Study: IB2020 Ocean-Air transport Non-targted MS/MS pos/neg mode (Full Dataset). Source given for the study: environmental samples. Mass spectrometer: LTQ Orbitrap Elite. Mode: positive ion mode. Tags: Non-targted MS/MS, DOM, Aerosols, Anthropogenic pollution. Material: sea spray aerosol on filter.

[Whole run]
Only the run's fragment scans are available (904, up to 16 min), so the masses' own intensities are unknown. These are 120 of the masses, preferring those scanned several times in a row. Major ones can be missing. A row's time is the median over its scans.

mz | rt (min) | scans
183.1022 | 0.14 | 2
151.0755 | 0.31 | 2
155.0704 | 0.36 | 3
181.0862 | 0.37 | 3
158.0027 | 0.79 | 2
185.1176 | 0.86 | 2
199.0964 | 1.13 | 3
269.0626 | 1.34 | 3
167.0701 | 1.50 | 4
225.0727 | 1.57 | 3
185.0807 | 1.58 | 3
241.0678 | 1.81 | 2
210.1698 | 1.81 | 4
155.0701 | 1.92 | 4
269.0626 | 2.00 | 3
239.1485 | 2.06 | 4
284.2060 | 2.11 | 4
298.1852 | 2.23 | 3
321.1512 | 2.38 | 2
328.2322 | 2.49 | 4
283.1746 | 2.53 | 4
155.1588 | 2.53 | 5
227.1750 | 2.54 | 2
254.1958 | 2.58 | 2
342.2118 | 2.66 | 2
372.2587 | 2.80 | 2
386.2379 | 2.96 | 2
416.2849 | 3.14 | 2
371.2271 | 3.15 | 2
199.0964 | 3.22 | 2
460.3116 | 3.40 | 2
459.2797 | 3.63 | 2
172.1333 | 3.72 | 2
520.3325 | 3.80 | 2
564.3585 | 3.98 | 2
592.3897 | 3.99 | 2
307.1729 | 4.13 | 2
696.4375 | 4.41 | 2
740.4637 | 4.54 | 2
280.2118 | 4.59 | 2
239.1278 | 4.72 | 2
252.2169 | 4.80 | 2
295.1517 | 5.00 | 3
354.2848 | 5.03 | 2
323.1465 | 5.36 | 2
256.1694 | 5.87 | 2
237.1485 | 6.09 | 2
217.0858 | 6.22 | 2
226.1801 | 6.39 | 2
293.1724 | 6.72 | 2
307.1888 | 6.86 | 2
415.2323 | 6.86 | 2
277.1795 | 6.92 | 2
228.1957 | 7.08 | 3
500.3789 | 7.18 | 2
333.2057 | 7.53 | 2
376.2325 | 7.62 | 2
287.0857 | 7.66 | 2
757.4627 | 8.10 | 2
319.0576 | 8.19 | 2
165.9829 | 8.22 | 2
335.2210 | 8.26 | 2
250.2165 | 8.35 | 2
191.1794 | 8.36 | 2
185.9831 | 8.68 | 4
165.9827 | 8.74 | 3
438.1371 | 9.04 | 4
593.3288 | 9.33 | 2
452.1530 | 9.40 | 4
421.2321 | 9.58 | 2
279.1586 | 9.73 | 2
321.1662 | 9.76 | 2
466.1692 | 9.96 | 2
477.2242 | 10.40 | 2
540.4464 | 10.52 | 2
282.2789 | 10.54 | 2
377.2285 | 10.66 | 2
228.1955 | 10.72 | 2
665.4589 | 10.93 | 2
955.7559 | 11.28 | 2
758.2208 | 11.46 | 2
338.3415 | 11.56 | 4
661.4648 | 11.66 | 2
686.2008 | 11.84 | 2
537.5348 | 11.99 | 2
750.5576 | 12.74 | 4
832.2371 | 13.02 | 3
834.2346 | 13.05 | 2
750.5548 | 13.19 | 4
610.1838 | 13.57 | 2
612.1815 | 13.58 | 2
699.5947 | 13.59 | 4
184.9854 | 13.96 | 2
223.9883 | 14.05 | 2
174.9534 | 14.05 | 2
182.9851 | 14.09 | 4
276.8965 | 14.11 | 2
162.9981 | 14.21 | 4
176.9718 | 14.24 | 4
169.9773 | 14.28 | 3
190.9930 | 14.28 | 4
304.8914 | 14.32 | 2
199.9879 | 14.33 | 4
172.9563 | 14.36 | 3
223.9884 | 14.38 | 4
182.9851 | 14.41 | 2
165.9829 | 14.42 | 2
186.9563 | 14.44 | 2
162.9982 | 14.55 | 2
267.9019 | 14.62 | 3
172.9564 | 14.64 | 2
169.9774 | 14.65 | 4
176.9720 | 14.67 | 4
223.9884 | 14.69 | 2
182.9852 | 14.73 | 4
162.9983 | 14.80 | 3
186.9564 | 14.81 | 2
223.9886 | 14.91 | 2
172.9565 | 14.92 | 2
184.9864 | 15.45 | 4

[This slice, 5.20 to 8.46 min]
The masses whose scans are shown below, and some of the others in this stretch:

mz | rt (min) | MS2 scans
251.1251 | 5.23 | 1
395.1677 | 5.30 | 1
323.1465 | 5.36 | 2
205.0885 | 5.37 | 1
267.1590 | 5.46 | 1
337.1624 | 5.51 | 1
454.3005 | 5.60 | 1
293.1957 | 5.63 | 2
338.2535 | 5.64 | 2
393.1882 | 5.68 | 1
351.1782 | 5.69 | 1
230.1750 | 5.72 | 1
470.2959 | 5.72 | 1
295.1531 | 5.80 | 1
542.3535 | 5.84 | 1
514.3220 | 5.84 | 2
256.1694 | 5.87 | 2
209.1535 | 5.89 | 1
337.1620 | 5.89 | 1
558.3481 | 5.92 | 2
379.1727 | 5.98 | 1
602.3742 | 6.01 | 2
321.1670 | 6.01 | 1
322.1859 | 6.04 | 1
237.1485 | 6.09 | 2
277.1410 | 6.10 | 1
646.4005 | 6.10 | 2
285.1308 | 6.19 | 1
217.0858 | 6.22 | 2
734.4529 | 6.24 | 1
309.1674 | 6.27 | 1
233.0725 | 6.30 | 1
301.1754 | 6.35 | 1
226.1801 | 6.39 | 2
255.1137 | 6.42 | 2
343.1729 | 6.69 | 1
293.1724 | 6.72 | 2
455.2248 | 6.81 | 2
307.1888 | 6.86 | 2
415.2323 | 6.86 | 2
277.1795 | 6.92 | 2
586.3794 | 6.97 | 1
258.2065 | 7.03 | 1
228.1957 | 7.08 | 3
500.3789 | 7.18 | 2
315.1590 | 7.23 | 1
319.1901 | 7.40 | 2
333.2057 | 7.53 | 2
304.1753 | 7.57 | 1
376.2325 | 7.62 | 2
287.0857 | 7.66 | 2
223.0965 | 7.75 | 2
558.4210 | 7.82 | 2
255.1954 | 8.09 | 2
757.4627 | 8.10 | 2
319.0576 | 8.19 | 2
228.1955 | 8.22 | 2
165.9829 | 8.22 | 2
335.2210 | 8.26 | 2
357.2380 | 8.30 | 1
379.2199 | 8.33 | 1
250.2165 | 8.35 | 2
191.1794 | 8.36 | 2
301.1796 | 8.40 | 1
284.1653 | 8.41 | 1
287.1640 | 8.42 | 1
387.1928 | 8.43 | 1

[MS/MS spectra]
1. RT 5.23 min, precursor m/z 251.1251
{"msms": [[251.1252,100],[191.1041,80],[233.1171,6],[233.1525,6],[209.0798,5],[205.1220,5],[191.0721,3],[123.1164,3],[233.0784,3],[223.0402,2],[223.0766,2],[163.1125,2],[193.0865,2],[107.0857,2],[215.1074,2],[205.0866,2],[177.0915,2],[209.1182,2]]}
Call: Ion formula C12H20NaO4+; adduct and structure open. A better scan would help confirm this. Estimated probability 0.94.
Peak formulas, by exact mass:
  251.1252: precursor
  191.1041: C10H16NaO2+

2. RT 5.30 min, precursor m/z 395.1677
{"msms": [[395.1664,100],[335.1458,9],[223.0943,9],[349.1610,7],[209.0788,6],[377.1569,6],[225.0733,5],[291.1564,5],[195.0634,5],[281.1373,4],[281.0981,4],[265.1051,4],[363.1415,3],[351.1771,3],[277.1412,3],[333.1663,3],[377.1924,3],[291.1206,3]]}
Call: Tentative composition C18H28NaO8+. Estimated probability 0.77.
Peak formulas, by exact mass:
  395.1664: precursor
  377.1569: C18H26NaO7+
  363.1415: C17H24NaO7+
  351.1771: C17H28NaO6+
  349.1610: C17H26NaO6+
  335.1458: C16H24NaO6+
  333.1663: C17H26NaO5+
  291.1564: C15H24NaO4+
  291.1206: C14H20NaO5+
  281.1373: C15H21O5+
  281.0981: C12H18NaO6+
  277.1412: C14H22NaO4+
  225.0733: C9H14NaO5+
  223.0943: C10H16NaO4+
  209.0788: C9H14NaO4+

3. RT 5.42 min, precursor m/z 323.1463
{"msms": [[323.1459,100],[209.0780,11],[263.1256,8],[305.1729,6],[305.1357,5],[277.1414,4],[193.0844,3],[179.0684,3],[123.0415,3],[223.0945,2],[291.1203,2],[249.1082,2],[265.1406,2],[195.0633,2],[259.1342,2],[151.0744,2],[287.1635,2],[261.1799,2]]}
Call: C15H24NaO6+; most likely C15H24O6 as [M+Na]+. No structure assigned. A better scan would help confirm this. Estimated probability 0.77.
Peak formulas, by exact mass:
  323.1459: precursor
  305.1357: C15H22NaO5+
  291.1203: C14H20NaO5+
  265.1406: C13H22NaO4+
  263.1256: C13H20NaO4+
  249.1082: C12H18NaO4+
  223.0945: C10H16NaO4+
  209.0780: C9H14NaO4+
  151.0744: C9H11O2+
  123.0415: C5H8NaO2+

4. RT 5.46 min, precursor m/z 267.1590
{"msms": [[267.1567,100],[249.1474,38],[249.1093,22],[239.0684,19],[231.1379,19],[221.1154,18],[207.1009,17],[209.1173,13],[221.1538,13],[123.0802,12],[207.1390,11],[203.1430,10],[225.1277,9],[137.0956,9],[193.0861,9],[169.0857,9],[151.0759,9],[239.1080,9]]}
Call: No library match. Formula: undetermined. Precursor loses H2O to 249.1474, 2 H2O to 231.1379, CH2O2 to 221.1538, CH2O2 + H2O to 203.1430. Fragments with one fitting formula: 169.0857 C9H13O3+, 137.0956 C9H13O+, 123.0802 C8H11O+.

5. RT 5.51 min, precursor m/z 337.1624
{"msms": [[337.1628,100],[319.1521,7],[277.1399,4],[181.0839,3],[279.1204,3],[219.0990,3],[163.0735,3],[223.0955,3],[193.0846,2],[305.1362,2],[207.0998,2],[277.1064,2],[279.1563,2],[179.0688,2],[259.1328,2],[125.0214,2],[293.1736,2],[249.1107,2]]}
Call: Tentative composition C16H26NaO6+. A better scan would help confirm this. Estimated probability 0.85.
Peak formulas, by exact mass:
  337.1628: precursor
  305.1362: C15H22NaO5+
  279.1563: C14H24NaO4+
  279.1204: C13H20NaO5+
  277.1399: C14H22NaO4+
  259.1328: C16H19O3+
  249.1107: C14H17O4+
  223.0955: C12H15O4+
  219.0990: C11H16NaO3+
  193.0846: C11H13O3+
  181.0839: C8H14NaO3+
  179.0688: C10H11O3+
  163.0735: C8H12NaO2+
  125.0214: C4H6NaO3+

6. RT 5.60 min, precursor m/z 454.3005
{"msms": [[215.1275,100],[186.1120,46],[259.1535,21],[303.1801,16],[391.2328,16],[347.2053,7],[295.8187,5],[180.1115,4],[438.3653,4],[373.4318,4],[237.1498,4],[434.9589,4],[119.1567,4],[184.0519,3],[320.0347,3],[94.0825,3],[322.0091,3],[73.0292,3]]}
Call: Tentative composition C21H44NO9+. A better scan would help confirm this. Estimated probability 0.75.
Peak formulas, by exact mass:
  391.2328: C19H35O8+
  215.1275: C11H19O4+
  186.1120: C9H16NO3+

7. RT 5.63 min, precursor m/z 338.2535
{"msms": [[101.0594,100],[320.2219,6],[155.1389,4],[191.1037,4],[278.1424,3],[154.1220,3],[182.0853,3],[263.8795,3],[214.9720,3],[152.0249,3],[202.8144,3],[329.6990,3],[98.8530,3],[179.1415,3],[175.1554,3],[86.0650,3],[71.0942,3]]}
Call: Tentative composition C16H36NO6+. This ion alone may not settle the call. Estimated probability 0.82.
Peak formulas, by exact mass:
  101.0594: C5H9O2+

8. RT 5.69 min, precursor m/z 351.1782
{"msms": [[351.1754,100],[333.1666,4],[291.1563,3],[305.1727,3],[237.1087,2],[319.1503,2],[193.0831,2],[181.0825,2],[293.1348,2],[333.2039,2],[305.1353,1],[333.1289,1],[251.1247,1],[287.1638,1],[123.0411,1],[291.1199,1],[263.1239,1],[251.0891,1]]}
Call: Tentative composition C17H28NaO6+. A better scan would help confirm this. Estimated probability 0.81.
Peak formulas, by exact mass:
  351.1754: precursor
  333.1666: C17H26NaO5+
  319.1503: C16H24NaO5+
  305.1727: C16H26NaO4+
  305.1353: C15H22NaO5+
  293.1348: C14H22NaO5+
  291.1563: C15H24NaO4+
  291.1199: C14H20NaO5+
  263.1239: C13H20NaO4+
  251.1247: C12H20NaO4+
  251.0891: C11H16NaO5+
  237.1087: C11H18NaO4+
  193.0831: C9H14NaO3+
  181.0825: C8H14NaO3+
  123.0411: C5H8NaO2+

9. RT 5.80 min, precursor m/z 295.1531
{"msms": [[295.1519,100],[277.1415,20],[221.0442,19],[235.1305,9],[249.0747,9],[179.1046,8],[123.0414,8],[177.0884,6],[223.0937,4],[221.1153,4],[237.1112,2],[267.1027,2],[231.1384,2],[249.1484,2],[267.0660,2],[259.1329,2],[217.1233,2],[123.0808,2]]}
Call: Tentative composition C16H23O5+. May be an in-source fragment.

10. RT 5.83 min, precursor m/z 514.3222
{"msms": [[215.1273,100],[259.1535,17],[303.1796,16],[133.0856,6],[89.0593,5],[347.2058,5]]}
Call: C23H48NO11+; most likely C23H44O11 as [M+NH4]+. No structure assigned. Estimated probability 0.88.
Ranked candidates for C23H44O11 [M+NH4]+:
  O=C(O)CCCCCCCC(=O)OCCOCCOCCOCCOCCOCCOCCO (in silico), p=15%
  O=C(CCCCCCCC(=O)OCCOCCOCCOCCO)OCCOCCOCCO (in silico), p=7%
  not listed, p=78%
Peak formulas, by exact mass:
  259.1535: C13H23O5+
  215.1273: C11H19O4+
  133.0856: C6H13O3+
  89.0593: C4H9O2+

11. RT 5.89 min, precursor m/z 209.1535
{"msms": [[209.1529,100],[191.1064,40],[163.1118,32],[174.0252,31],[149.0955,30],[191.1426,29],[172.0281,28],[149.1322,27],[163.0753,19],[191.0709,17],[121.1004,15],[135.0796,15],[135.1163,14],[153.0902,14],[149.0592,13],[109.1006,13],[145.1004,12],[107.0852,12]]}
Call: Ion formula C13H21O2+; adduct and structure open. Estimated probability 1.00.
Ranked candidates for C13H20O2 [M+H]+:
  CC(=O)C=CC12OC1(C)CCCC2(C)C, p=33%
  not listed, p=67%
Peak formulas, by exact mass:
  209.1529: precursor
  191.1426: C13H19O+
  163.1118: C11H15O+
  153.0902: C9H13O2+
  149.1322: C11H17+
  149.0955: C10H13O+
  145.1004: C11H13+
  135.1163: C10H15+
  135.0796: C9H11O+
  121.1004: C9H13+
  109.1006: C8H13+
  107.0852: C8H11+

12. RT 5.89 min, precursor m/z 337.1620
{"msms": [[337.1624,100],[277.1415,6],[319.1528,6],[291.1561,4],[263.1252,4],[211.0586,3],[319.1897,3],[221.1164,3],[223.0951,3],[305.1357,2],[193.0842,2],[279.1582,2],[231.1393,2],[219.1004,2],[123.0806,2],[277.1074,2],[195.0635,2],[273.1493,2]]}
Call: Tentative composition C16H26NaO6+. A better scan would help confirm this. Estimated probability 0.82.
Peak formulas, by exact mass:
  337.1624: precursor
  305.1357: C15H22NaO5+
  291.1561: C15H24NaO4+
  279.1582: C16H23O4+
  263.1252: C13H20NaO4+
  223.0951: C12H15O4+
  221.1164: C13H17O3+
  219.1004: C13H15O3+
  211.0586: C10H11O5+
  123.0806: C8H11O+

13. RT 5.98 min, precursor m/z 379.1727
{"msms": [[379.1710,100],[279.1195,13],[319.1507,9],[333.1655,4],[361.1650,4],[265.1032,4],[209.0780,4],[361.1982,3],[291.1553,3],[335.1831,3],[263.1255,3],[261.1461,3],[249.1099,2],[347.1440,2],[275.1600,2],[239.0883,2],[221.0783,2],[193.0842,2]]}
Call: Tentative composition C18H28NaO7+. Estimated probability 0.59.
Peak formulas, by exact mass:
  379.1710: precursor
  335.1831: C17H28NaO5+
  333.1655: C17H26NaO5+
  319.1507: C16H24NaO5+
  291.1553: C15H24NaO4+
  279.1195: C13H20NaO5+
  265.1032: C12H18NaO5+
  263.1255: C13H20NaO4+
  261.1461: C14H22NaO3+
  249.1099: C12H18NaO4+
  239.0883: C10H16NaO5+
  221.0783: C10H14NaO4+
  209.0780: C9H14NaO4+

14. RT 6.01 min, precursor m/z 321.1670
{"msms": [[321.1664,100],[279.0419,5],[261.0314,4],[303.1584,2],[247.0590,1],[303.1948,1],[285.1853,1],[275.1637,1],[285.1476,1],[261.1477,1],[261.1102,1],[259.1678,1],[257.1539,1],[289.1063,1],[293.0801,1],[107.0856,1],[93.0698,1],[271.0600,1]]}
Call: Tentative composition C16H26NaO5+. A better scan would help confirm this.

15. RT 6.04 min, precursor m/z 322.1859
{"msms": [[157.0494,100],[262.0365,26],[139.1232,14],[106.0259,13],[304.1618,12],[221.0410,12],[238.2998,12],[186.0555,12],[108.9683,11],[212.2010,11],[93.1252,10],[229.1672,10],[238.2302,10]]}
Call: Tentative composition C14H28NO7+. A better scan would help confirm this. Estimated probability 0.77.
Peak formulas, by exact mass:
  157.0494: C7H9O4+

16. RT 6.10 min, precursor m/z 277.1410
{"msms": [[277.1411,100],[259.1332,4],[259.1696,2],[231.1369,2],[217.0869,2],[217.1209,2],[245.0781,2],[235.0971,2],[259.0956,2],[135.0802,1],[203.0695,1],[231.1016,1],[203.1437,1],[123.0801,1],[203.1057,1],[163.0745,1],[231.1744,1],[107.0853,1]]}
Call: Tentative composition C14H22NaO4+. A better scan would help confirm this.

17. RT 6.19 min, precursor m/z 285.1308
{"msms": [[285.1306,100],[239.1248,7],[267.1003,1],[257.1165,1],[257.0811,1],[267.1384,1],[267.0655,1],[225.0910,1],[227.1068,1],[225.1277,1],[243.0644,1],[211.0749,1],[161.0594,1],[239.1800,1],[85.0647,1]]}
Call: Tentative composition C12H22NaO6+. Estimated probability 0.51.
Peak formulas, by exact mass:
  285.1306: precursor
  239.1248: C11H20NaO4+
  161.0594: C10H9O2+
  85.0647: C5H9O+

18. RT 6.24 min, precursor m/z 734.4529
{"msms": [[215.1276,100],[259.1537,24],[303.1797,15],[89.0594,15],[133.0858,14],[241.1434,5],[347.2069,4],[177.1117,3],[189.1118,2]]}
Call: C33H68NO16+; most likely C33H64O16 as [M+NH4]+. No structure assigned. Estimated probability 0.87.
Peak formulas, by exact mass:
  303.1797: C15H27O6+
  259.1537: C13H23O5+
  241.1434: C13H21O4+
  215.1276: C11H19O4+
  133.0858: C6H13O3+
  89.0594: C4H9O2+

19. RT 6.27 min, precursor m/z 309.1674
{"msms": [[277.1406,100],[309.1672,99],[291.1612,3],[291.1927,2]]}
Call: C15H26NaO5+; most likely C15H26O5 as [M+Na]+. No structure assigned. Estimated probability 0.76.
Peak formulas, by exact mass:
  309.1672: precursor
  277.1406: C14H22NaO4+

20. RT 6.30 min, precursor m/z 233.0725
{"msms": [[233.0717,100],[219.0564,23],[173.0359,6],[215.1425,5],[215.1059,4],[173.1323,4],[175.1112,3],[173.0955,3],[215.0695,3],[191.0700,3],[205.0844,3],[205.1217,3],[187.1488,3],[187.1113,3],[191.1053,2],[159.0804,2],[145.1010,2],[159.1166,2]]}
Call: Tentative composition C13H14O2P+. A better scan would help confirm this.

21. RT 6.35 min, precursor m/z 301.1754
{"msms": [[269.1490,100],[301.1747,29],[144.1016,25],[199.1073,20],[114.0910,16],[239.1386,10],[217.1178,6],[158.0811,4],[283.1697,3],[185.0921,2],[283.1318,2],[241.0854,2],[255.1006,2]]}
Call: Ion formula C14H25N2O5+; adduct and structure open. Estimated probability 0.99.
Peak formulas, by exact mass:
  301.1747: precursor
  269.1490: C13H21N2O4+
  239.1386: C12H19N2O3+
  217.1178: C9H17N2O4+
  199.1073: C9H15N2O3+
  158.0811: C7H12NO3+
  144.1016: C7H14NO2+
  114.0910: C6H12NO+

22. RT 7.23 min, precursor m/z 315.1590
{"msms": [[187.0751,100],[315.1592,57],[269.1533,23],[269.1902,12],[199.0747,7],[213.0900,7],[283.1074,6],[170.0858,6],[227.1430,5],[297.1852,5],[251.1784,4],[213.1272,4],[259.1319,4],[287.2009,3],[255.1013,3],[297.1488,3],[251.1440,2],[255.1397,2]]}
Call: Ion formula C19H23O4+; adduct and structure open. Estimated probability 1.00. Likely class: Prenol lipids.
Peak formulas, by exact mass:
  315.1592: precursor
  269.1533: C18H21O2+
  227.1430: C16H19O+
  213.0900: C14H13O2+
  199.0747: C13H11O2+
  187.0751: C12H11O2+

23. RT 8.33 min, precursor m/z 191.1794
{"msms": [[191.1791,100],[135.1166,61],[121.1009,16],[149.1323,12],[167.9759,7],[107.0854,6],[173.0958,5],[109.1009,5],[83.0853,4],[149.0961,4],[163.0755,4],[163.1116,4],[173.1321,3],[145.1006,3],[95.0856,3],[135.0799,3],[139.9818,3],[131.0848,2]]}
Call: Ion formula C14H23+; adduct and structure open. Estimated probability 0.99.
Peak formulas, by exact mass:
  191.1791: precursor
  149.1323: C11H17+
  135.1166: C10H15+
  121.1009: C9H13+
  109.1009: C8H13+
  107.0854: C8H11+
  95.0856: C7H11+
  83.0853: C6H11+

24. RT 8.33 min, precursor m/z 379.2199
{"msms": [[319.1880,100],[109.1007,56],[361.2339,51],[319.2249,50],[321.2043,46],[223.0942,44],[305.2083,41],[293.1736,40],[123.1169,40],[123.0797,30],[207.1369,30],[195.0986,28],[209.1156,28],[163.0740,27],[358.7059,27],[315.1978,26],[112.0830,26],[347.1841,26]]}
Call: Ion formula C18H32N2NaO5+; adduct and structure open. This ion alone may not settle the call. Estimated probability 0.95.
Peak formulas, by exact mass:
  319.1880: C17H28NaO4+
  305.2083: C17H30NaO3+
  293.1736: C17H25O4+
  223.0942: C10H16NaO4+
  207.1369: C13H19O2+
  195.0986: C9H16NaO3+
  163.0740: C10H11O2+
  123.1169: C9H15+
  123.0797: C8H11O+
  109.1007: C8H13+

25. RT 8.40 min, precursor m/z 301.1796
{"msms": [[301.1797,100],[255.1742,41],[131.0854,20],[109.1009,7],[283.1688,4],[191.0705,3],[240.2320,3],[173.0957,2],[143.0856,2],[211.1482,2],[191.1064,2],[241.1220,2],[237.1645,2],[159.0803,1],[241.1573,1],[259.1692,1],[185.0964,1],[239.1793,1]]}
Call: Ion formula C19H25O3+; adduct and structure open. Estimated probability 1.00.
Peak formulas, by exact mass:
  301.1797: precursor
  283.1688: C19H23O2+
  255.1742: C18H23O+
  241.1220: C16H17O2+
  211.1482: C16H19+
  191.1064: C12H15O2+
  191.0705: C11H11O3+
  173.0957: C12H13O+
  143.0856: C11H11+
  131.0854: C10H11+
  109.1009: C8H13+

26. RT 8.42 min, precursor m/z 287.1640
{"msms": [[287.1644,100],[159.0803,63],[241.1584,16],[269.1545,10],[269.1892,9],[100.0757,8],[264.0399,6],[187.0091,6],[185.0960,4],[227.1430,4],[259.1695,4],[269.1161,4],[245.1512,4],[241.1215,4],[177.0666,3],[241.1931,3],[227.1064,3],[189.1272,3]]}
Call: Ion formula C18H23O3+; adduct and structure open. Estimated probability 1.00.
Ranked candidates:
  Cc1ccc2c(c1)C(=O)CC1C(C)(C(=O)O)CCCC21C as [M+H]+, p=7%
  CC1(C(=O)O)CCCC2(C)c3cc(O)c(CO)cc3CCC12 as [M+H-H2O]+, p=3%
  not listed, p=90%
Peak formulas, by exact mass:
  287.1644: precursor
  259.1695: C17H23O2+
  241.1584: C17H21O+
  241.1215: C16H17O2+
  227.1430: C16H19O+
  227.1064: C15H15O2+
  189.1272: C13H17O+
  185.0960: C13H13O+
  159.0803: C11H11O+

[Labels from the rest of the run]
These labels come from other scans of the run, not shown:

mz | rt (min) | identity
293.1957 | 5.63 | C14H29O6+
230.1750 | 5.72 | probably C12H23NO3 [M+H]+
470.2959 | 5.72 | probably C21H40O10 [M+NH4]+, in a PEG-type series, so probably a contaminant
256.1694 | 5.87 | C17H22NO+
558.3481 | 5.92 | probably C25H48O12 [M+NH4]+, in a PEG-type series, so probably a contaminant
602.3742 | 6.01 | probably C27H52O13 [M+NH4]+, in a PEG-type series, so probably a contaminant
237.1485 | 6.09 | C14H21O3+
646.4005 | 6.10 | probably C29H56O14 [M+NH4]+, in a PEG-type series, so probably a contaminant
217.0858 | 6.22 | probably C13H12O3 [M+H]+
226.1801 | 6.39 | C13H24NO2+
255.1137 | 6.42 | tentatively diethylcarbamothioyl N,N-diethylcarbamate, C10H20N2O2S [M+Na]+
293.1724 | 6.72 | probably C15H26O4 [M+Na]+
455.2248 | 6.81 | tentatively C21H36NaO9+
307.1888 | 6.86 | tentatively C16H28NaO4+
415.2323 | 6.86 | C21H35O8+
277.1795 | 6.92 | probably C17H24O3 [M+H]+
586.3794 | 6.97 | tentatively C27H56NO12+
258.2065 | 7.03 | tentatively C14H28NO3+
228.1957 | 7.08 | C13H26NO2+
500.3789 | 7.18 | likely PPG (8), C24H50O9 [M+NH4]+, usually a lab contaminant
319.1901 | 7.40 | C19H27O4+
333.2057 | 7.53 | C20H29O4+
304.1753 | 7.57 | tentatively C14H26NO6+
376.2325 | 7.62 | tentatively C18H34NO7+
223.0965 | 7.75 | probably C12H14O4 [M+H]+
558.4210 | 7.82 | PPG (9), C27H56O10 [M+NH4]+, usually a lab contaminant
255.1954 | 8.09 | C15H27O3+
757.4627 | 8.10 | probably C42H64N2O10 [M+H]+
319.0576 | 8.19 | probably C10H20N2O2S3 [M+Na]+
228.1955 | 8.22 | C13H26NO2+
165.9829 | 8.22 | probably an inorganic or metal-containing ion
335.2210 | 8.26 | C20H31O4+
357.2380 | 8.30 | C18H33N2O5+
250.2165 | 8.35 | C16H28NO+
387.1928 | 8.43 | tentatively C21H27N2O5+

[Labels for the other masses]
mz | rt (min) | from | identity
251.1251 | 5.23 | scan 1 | probably C12H20NaO4+
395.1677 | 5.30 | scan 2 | tentatively C18H28NaO8+
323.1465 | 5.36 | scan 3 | probably C15H24O6 [M+Na]+
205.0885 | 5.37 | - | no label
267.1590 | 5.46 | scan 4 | no label
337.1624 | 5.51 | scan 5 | tentatively C16H26NaO6+
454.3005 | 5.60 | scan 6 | tentatively C21H44NO9+
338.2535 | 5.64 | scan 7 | tentatively C16H36NO6+
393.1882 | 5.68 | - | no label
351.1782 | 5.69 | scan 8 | tentatively C17H28NaO6+
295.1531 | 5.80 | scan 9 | tentatively C16H23O5+
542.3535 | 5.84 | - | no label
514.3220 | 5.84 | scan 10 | probably C23H44O11 [M+NH4]+, in a PEG-type series, so probably a contaminant
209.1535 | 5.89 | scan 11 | C13H21O2+
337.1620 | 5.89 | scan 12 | tentatively C16H26NaO6+
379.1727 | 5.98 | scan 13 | tentatively C18H28NaO7+
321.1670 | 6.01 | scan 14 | tentatively C16H26NaO5+
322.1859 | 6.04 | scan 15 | tentatively C14H28NO7+
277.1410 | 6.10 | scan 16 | tentatively C14H22NaO4+
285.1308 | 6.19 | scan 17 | tentatively C12H22NaO6+
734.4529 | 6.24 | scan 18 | probably C33H64O16 [M+NH4]+, in a PEG-type series, so probably a contaminant
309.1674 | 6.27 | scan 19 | probably C15H26O5 [M+Na]+
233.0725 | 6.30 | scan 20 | tentatively C13H14O2P+
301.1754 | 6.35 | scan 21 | C14H25N2O5+
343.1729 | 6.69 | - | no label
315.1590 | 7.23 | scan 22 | C19H23O4+
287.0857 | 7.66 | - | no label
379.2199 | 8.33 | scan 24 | probably C18H32N2NaO5+
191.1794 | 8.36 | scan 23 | C14H23+
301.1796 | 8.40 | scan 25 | C19H25O3+
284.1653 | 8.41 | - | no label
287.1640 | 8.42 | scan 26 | C18H23O3+